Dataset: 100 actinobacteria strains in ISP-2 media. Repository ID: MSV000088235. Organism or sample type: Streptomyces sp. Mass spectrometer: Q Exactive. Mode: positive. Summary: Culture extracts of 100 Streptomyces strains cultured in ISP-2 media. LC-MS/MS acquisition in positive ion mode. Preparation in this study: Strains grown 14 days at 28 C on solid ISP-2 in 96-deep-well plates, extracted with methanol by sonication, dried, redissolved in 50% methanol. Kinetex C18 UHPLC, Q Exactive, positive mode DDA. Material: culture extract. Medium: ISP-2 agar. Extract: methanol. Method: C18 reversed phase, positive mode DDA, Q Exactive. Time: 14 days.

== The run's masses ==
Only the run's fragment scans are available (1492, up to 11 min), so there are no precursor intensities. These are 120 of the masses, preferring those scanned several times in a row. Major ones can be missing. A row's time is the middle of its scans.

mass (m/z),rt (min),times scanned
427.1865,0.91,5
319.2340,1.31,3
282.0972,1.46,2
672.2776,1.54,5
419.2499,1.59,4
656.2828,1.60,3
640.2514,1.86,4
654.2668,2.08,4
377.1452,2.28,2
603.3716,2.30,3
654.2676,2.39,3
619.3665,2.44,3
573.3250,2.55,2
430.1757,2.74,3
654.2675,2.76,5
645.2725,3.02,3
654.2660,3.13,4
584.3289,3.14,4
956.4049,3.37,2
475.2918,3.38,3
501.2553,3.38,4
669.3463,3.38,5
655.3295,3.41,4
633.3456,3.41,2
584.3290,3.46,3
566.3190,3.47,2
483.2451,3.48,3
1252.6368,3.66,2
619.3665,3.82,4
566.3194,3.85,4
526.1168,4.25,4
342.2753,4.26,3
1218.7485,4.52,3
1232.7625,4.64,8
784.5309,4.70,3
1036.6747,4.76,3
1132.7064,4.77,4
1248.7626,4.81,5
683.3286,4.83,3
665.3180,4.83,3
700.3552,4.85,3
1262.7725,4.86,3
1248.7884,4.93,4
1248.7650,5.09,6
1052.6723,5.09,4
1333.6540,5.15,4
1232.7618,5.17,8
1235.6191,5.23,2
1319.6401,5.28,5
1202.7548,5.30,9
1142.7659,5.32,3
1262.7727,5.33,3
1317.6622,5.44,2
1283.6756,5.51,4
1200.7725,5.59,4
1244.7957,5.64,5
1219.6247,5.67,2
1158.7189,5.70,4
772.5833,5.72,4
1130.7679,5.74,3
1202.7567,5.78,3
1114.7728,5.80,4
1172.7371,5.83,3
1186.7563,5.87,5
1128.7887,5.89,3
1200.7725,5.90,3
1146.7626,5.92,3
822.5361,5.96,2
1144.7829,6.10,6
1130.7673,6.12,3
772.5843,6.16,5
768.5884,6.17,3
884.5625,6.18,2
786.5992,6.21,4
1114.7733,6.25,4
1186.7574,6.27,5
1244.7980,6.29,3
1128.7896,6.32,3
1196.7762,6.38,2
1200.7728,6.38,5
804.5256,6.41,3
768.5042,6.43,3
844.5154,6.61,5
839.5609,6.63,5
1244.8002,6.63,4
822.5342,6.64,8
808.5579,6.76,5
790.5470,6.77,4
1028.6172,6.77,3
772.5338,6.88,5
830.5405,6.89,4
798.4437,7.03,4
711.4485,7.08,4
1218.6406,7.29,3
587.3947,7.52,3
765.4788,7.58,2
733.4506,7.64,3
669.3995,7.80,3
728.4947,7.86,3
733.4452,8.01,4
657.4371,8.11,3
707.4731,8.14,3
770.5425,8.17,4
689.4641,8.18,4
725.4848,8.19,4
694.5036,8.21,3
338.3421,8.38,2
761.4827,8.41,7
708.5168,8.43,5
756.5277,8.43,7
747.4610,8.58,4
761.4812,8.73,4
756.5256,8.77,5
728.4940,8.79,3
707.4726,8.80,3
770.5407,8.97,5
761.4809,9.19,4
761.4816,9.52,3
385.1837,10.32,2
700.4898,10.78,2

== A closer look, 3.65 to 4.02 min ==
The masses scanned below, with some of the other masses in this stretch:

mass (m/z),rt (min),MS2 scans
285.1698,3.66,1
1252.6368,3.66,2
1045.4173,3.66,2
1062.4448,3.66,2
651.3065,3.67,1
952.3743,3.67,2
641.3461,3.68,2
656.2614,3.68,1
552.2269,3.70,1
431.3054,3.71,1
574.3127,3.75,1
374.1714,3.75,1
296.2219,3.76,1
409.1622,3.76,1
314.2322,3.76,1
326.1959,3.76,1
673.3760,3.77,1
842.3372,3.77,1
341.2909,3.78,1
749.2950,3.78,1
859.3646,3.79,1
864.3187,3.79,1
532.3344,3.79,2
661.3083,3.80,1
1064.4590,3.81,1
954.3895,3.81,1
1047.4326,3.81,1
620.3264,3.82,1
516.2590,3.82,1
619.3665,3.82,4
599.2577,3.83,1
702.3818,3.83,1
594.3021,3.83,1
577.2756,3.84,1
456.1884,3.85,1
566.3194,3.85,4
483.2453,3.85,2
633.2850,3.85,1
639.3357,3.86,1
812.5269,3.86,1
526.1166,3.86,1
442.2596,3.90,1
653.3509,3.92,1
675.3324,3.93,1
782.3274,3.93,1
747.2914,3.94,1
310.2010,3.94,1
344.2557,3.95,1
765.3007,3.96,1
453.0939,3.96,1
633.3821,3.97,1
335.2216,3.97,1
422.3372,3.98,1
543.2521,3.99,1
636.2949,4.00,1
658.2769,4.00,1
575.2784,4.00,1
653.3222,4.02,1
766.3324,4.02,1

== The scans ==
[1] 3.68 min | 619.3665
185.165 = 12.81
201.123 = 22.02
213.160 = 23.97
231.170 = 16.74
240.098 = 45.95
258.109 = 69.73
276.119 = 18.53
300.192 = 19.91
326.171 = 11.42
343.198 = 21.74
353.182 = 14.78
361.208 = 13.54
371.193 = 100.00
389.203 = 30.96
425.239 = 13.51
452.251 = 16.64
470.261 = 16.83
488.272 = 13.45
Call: C27H51N6O10+; most likely C27H50N6O10 as [M+H]+. No structure assigned. Estimated probability 0.99.

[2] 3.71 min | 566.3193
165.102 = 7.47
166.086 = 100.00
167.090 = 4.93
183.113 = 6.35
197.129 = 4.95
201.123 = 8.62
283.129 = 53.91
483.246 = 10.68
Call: C27H44N5O8+; most likely C27H40N4O8 as [M+NH4]+. No structure assigned. This scan alone may not settle the call. Estimated probability 0.87.

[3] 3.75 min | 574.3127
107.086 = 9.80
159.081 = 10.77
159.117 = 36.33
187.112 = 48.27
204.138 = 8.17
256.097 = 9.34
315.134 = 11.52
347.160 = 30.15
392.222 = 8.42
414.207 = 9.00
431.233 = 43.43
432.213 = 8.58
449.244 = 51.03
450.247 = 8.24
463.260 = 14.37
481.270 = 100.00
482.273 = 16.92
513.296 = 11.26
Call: [M+H]+ of C30H43N3O8; a weak lead is C=CCNc1c(O)cc2c(O)c1CCCC(OC)C(O)C(C)C=C(C)C(OC(N)=O)C(OC)C=CC=C(C)C(=O)N2 or something close to it. Estimated probability 0.50.

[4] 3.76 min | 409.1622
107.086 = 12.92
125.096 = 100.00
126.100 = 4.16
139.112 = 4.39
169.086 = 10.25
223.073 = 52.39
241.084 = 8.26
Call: Peaks explained: 241.084 C13H14NaO3+, 223.073 C13H12NaO2+, 169.086 C9H13O3+, 139.112 C9H15O+, 125.096 C8H13O+, 107.086 C8H11+. Ion formula probably C22H26NaO6+. Estimated probability 0.81.

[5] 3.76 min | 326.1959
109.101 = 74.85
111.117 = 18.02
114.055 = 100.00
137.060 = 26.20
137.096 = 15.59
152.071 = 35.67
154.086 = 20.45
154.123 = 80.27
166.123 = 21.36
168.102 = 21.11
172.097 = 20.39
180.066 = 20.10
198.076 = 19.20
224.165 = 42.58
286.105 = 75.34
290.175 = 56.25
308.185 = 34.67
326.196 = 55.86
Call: Assigned product ions: 290.175 C17H24NO3+, 224.165 C13H22NO2+, 154.123 C9H16NO+, 152.071 C8H10NO2+, 114.055 C5H8NO2+, 109.101 C8H13+. [M+H-H2O]+ of C17H29NO6; a weak lead is CCC=C(C)C(O)C(C)C(=O)NCC(=O)C(C)C(O)C(C)C(=O)O or something close to it. Estimated probability 0.66.
Possible structures (probability):
- CCC=C(C)C(O)C(C)C(=O)NCC(=O)C(C)C(O)C(C)C(=O)O as [M+H-H2O]+ (0.30)
- CCC(O)C(C)=CC(C)C(=O)NCC(=O)C(C)C(O)C(C)C(=O)O as [M+H-H2O]+ (0.10)
- CC=CC(C)=CC(C)C(=O)NCC(=O)C(C)C(O)C(C)C(=O)O as [M+H]+ (in silico) (0.05)
- Alpiniamide C, CCC=C(C)C(O)C(C)C(=O)NCC(=O)C(C)=CC(C)C(=O)O as [M+H]+ (0.03)
- something else (0.52)

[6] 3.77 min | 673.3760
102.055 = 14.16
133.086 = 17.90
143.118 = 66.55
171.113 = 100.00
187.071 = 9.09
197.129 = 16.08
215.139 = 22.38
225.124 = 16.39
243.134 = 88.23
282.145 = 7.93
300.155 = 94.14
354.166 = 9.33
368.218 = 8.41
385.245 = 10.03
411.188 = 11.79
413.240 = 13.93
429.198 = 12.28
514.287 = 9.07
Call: Fragment formulas: 300.155 C13H22N3O5+, 243.134 C11H19N2O4+, 171.113 C8H15N2O2+, 143.118 C7H15N2O+. C30H53N6O11+; most likely C30H52N6O11 as [M+H]+. No structure assigned. Estimated probability 0.97.

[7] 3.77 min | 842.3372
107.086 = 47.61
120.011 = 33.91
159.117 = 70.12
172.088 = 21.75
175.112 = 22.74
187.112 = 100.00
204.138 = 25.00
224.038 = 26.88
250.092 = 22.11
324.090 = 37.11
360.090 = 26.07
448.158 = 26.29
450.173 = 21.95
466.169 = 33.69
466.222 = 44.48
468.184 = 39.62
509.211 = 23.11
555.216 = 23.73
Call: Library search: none. No formula scored well. Fragments with one fitting formula: 159.117 C12H15+, 107.086 C8H11+.

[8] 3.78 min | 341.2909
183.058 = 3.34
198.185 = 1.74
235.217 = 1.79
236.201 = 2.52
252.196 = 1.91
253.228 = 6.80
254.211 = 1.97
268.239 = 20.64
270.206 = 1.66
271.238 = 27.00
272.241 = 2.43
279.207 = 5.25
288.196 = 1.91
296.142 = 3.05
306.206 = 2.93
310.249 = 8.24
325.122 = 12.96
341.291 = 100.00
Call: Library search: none. No formula scored well. Precursor loses CH5N to 310.249.

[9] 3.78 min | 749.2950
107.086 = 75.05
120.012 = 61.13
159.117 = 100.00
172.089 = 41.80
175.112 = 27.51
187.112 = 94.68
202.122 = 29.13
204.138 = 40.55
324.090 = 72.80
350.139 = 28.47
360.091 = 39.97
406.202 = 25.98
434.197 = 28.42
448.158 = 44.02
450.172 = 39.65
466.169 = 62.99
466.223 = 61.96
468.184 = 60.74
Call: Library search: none. No formula scored well. Fragments with one fitting formula: 159.117 C12H15+, 107.086 C8H11+.

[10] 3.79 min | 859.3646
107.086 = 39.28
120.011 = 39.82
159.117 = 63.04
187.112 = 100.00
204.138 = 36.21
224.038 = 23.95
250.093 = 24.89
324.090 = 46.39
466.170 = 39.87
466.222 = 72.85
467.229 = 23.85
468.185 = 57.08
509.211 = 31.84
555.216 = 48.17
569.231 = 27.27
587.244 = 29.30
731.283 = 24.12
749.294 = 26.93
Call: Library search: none. No formula scored well. Fragments with one fitting formula: 159.117 C12H15+, 107.086 C8H11+.

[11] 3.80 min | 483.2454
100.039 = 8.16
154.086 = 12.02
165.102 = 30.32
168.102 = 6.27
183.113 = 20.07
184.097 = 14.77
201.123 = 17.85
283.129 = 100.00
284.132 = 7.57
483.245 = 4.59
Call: Ion formula probably C22H35N4O8+. Estimated probability 0.57.

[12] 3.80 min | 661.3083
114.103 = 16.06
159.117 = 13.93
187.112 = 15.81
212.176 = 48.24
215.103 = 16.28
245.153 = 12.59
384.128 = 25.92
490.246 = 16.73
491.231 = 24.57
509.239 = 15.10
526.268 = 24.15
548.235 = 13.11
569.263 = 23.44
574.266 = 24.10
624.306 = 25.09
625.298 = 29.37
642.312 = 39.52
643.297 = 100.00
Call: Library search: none. No formula scored well. Precursor loses H2O to 643.297. Fragments with one fitting formula: 159.117 C12H15+, 114.103 C5H12N3+.

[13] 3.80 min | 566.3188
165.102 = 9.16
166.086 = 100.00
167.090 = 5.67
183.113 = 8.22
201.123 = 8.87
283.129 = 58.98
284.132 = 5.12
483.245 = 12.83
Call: C27H44N5O8+; most likely C27H40N4O8 as [M+NH4]+. No structure assigned. This scan alone may not settle the call. Estimated probability 0.92.

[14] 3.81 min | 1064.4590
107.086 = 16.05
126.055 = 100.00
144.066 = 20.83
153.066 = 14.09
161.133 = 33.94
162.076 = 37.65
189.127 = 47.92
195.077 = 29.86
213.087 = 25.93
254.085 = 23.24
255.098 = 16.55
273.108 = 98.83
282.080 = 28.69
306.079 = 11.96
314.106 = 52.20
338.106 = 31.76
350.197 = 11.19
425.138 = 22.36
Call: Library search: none. No formula scored well. Fragments with one fitting formula: 162.076 C6H12NO4+, 161.133 C12H17+, 144.066 C6H10NO3+, 126.055 C6H8NO2+, 107.086 C8H11+.

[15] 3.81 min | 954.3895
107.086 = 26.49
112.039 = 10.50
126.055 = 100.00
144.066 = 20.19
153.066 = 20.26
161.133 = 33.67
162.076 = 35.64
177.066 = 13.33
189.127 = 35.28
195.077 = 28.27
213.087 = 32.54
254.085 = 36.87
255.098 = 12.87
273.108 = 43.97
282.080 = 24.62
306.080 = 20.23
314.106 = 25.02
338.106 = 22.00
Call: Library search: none. No formula scored well. Fragments with one fitting formula: 162.076 C6H12NO4+, 161.133 C12H17+, 153.066 C7H9N2O2+, 126.055 C6H8NO2+, 107.086 C8H11+.

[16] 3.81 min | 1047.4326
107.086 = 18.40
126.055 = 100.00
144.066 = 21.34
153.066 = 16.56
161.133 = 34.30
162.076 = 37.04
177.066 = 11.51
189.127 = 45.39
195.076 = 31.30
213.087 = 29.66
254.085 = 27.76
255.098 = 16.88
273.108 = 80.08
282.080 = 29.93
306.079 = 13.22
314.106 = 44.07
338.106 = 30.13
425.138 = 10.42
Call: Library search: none. No formula scored well. Fragments with one fitting formula: 162.076 C6H12NO4+, 161.133 C12H17+, 144.066 C6H10NO3+, 126.055 C6H8NO2+, 107.086 C8H11+.

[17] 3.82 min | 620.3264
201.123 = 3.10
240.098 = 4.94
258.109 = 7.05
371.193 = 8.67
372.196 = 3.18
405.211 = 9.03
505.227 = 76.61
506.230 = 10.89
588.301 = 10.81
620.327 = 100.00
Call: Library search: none. No formula scored well. Precursor loses CH4O to 588.301.

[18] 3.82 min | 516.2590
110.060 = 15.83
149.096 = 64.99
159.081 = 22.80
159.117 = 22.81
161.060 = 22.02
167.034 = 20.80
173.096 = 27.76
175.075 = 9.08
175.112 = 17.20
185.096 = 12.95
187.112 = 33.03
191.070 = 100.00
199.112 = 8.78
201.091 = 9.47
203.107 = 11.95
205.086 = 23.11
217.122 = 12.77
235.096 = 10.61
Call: Fragments: 191.070 C11H11O3+, 187.112 C13H15O+, 173.096 C12H13O+, 149.096 C10H13O+. Ion formula probably C28H38NO8+. Estimated probability 0.82.

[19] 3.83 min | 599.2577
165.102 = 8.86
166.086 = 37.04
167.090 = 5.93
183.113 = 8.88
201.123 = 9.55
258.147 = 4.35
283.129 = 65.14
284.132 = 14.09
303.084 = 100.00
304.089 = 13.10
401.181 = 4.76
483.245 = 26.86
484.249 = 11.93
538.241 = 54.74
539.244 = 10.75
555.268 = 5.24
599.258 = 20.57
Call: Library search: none. No formula scored well. Fragments with one fitting formula: 166.086 C9H12NO2+, 165.102 C9H13N2O+.

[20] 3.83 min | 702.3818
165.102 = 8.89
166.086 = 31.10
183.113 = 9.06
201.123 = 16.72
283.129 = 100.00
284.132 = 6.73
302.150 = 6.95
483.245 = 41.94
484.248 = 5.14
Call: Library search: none. Candidate ion formulas, none certain: C40H50F2N5O4+, score 0.40; C37H51F3N5O5+, score 0.14. Fragments with one fitting formula: 166.086 C9H12NO2+, 165.102 C9H13N2O+.

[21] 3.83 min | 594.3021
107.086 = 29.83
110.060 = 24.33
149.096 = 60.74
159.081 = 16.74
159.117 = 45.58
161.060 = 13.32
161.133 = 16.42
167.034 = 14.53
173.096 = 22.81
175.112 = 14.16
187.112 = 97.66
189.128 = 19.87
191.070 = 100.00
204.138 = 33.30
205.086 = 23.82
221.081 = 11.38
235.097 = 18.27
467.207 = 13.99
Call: Fragment formulas: 191.070 C11H11O3+, 187.112 C13H15O+, 149.096 C10H13O+. Ion formula probably C29H44N3O10+. Estimated probability 0.58.
Possible structures for C29H40N2O10 [M+NH4]+ (probability):
- Geldanamycin B, COC1=C2CC(C)CC(OC)C(O)C(C)C=C(C)C(OC(N)=O)C(OC)C=CC=C(C)C(=O)NC(=C2O)C(=O)C1=O (0.18)
- COC1C=CC=C(C)C(=O)NC2=CC(=O)C3(OC)OC3(CC(C)CC(OC)C(O)C(C)C=C(C)C1OC(N)=O)C2=O (0.05)
- something else (0.77)

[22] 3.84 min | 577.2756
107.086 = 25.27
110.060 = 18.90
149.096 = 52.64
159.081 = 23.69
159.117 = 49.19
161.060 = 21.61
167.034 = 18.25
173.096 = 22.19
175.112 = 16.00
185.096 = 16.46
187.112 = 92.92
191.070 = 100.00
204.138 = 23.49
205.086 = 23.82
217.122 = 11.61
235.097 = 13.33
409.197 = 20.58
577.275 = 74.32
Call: Ion formula probably C29H41N2O10+. Estimated probability 0.60.
Possible structures for C29H40N2O10 [M+H]+ (probability):
- Geldanamycin B, COC1=C2CC(C)CC(OC)C(O)C(C)C=C(C)C(OC(N)=O)C(OC)C=CC=C(C)C(=O)NC(=C2O)C(=O)C1=O (0.14)
- COC1C=CC=C(C)C(=O)NC2=CC(=O)C3(OC)OC3(CC(C)CC(OC)C(O)C(C)C=C(C)C1OC(N)=O)C2=O (0.04)
- something else (0.82)

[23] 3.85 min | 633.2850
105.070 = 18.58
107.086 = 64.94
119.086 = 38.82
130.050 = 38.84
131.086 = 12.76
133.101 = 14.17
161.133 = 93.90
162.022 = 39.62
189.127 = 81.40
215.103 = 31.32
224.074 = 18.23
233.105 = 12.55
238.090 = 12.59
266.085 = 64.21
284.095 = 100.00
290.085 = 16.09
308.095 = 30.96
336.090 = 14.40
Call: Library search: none. No formula scored well. Fragments with one fitting formula: 161.133 C12H17+, 130.050 C5H8NO3+, 119.086 C9H11+, 107.086 C8H11+, 105.070 C8H9+.

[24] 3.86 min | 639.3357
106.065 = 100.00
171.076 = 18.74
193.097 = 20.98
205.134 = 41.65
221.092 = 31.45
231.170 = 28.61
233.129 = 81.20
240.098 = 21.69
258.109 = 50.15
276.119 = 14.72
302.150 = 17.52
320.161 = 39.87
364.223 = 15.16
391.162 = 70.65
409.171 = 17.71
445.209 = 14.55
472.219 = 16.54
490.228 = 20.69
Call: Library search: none. No formula scored well. Fragments with one fitting formula: 171.076 C7H11N2O3+, 106.065 C7H8N+.

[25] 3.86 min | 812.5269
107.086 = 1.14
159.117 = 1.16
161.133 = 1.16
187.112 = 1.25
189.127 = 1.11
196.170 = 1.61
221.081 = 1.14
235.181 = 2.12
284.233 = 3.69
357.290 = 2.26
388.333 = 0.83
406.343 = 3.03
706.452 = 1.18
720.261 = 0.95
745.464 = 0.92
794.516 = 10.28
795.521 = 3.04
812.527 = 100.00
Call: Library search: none. No formula scored well. Precursor loses H2O to 794.516. Fragments with one fitting formula: 161.133 C12H17+, 159.117 C12H15+, 107.086 C8H11+.

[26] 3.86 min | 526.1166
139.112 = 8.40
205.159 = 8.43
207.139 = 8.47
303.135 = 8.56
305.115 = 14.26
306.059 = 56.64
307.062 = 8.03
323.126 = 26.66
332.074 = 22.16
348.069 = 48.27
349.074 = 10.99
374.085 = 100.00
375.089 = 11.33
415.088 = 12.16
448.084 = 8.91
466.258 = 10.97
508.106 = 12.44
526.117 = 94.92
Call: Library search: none. No formula scored well. Precursor loses H2O to 508.106. Fragments with one fitting formula: 139.112 C9H15O+.

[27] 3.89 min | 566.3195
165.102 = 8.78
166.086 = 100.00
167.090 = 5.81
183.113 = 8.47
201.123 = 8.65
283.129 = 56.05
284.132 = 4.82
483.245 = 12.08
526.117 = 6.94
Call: C27H44N5O8+; most likely C27H40N4O8 as [M+NH4]+. No structure assigned. This scan alone may not settle the call. Estimated probability 0.90.

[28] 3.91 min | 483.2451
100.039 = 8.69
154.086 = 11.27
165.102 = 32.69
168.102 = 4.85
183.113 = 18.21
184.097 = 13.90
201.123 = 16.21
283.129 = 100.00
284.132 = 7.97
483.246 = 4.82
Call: Peaks explained: 283.129 C13H19N2O5+, 165.102 C9H13N2O+. Ion formula probably C22H35N4O8+. Estimated probability 0.57.

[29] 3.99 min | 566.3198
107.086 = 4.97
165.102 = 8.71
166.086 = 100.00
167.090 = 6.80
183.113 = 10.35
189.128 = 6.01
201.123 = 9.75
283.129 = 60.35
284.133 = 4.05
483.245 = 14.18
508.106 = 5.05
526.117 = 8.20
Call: Ion formula probably C27H44N5O8+. This scan alone may not settle the call. Estimated probability 0.62.

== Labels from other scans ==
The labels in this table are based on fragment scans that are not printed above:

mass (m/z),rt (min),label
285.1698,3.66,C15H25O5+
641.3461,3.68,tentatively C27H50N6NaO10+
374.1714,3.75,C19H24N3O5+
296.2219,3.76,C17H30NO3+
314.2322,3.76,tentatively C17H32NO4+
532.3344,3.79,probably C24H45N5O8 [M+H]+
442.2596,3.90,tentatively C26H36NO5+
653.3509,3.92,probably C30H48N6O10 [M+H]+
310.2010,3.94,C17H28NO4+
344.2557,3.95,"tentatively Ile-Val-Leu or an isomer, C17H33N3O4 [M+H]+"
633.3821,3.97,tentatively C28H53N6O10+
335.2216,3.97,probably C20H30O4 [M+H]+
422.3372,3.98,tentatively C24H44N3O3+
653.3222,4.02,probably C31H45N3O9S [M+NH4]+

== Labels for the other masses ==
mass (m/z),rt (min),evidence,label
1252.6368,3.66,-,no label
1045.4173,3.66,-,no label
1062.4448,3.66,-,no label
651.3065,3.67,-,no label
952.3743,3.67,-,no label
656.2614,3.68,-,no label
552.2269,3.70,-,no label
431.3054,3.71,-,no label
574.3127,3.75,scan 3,"tentatively C=CCNc1c(O)cc2c(O)c1CCCC(OC)C(O)C(C)C=C(C)C(OC(N)=O)C(OC)C=CC=C(C)C(=O)N2 or an isomer, C30H43N3O8 [M+H]+"
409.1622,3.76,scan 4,tentatively C22H26NaO6+
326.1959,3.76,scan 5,"tentatively CCC=C(C)C(O)C(C)C(=O)NCC(=O)C(C)C(O)C(C)C(=O)O or an isomer, C17H29NO6 [M+H-H2O]+"
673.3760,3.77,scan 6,probably C30H52N6O11 [M+H]+
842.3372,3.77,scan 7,no label
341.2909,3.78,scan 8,no label
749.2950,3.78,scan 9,no label
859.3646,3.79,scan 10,no label
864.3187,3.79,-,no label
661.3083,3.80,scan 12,no label
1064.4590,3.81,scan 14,no label
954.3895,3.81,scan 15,no label
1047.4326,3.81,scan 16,no label
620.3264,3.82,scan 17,no label
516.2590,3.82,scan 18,tentatively C28H38NO8+
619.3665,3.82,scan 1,probably C27H50N6O10 [M+H]+
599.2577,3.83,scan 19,no label
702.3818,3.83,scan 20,no label
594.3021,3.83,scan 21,tentatively C29H44N3O10+
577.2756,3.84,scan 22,tentatively C29H41N2O10+
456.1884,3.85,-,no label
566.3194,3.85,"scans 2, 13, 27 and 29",probably C27H40N4O8 [M+NH4]+
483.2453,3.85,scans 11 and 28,tentatively C22H35N4O8+
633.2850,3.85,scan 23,no label
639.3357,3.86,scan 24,no label
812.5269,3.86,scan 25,no label
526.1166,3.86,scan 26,no label
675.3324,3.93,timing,probably [M+Na]+ of the molecule that gives 653.3509 (C30H48N6O10)
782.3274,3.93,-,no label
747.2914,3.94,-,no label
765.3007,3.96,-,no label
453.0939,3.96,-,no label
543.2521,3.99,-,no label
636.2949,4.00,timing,probably [M+H]+ of the molecule that gives 653.3222 (C31H45N3O9S)
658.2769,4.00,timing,probably [M+Na]+ of the molecule that gives 653.3222 (C31H45N3O9S)
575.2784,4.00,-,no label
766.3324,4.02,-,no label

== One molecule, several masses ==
- At 3.92 min, 2 masses probably come from one molecule, C30H48N6O10: 653.3509 [M+H]+ and 675.3324 [M+Na]+.
- At 4.02 min, 3 masses probably come from one molecule, C31H45N3O9S: 653.3222 [M+NH4]+, 636.2949 [M+H]+ and 658.2769 [M+Na]+.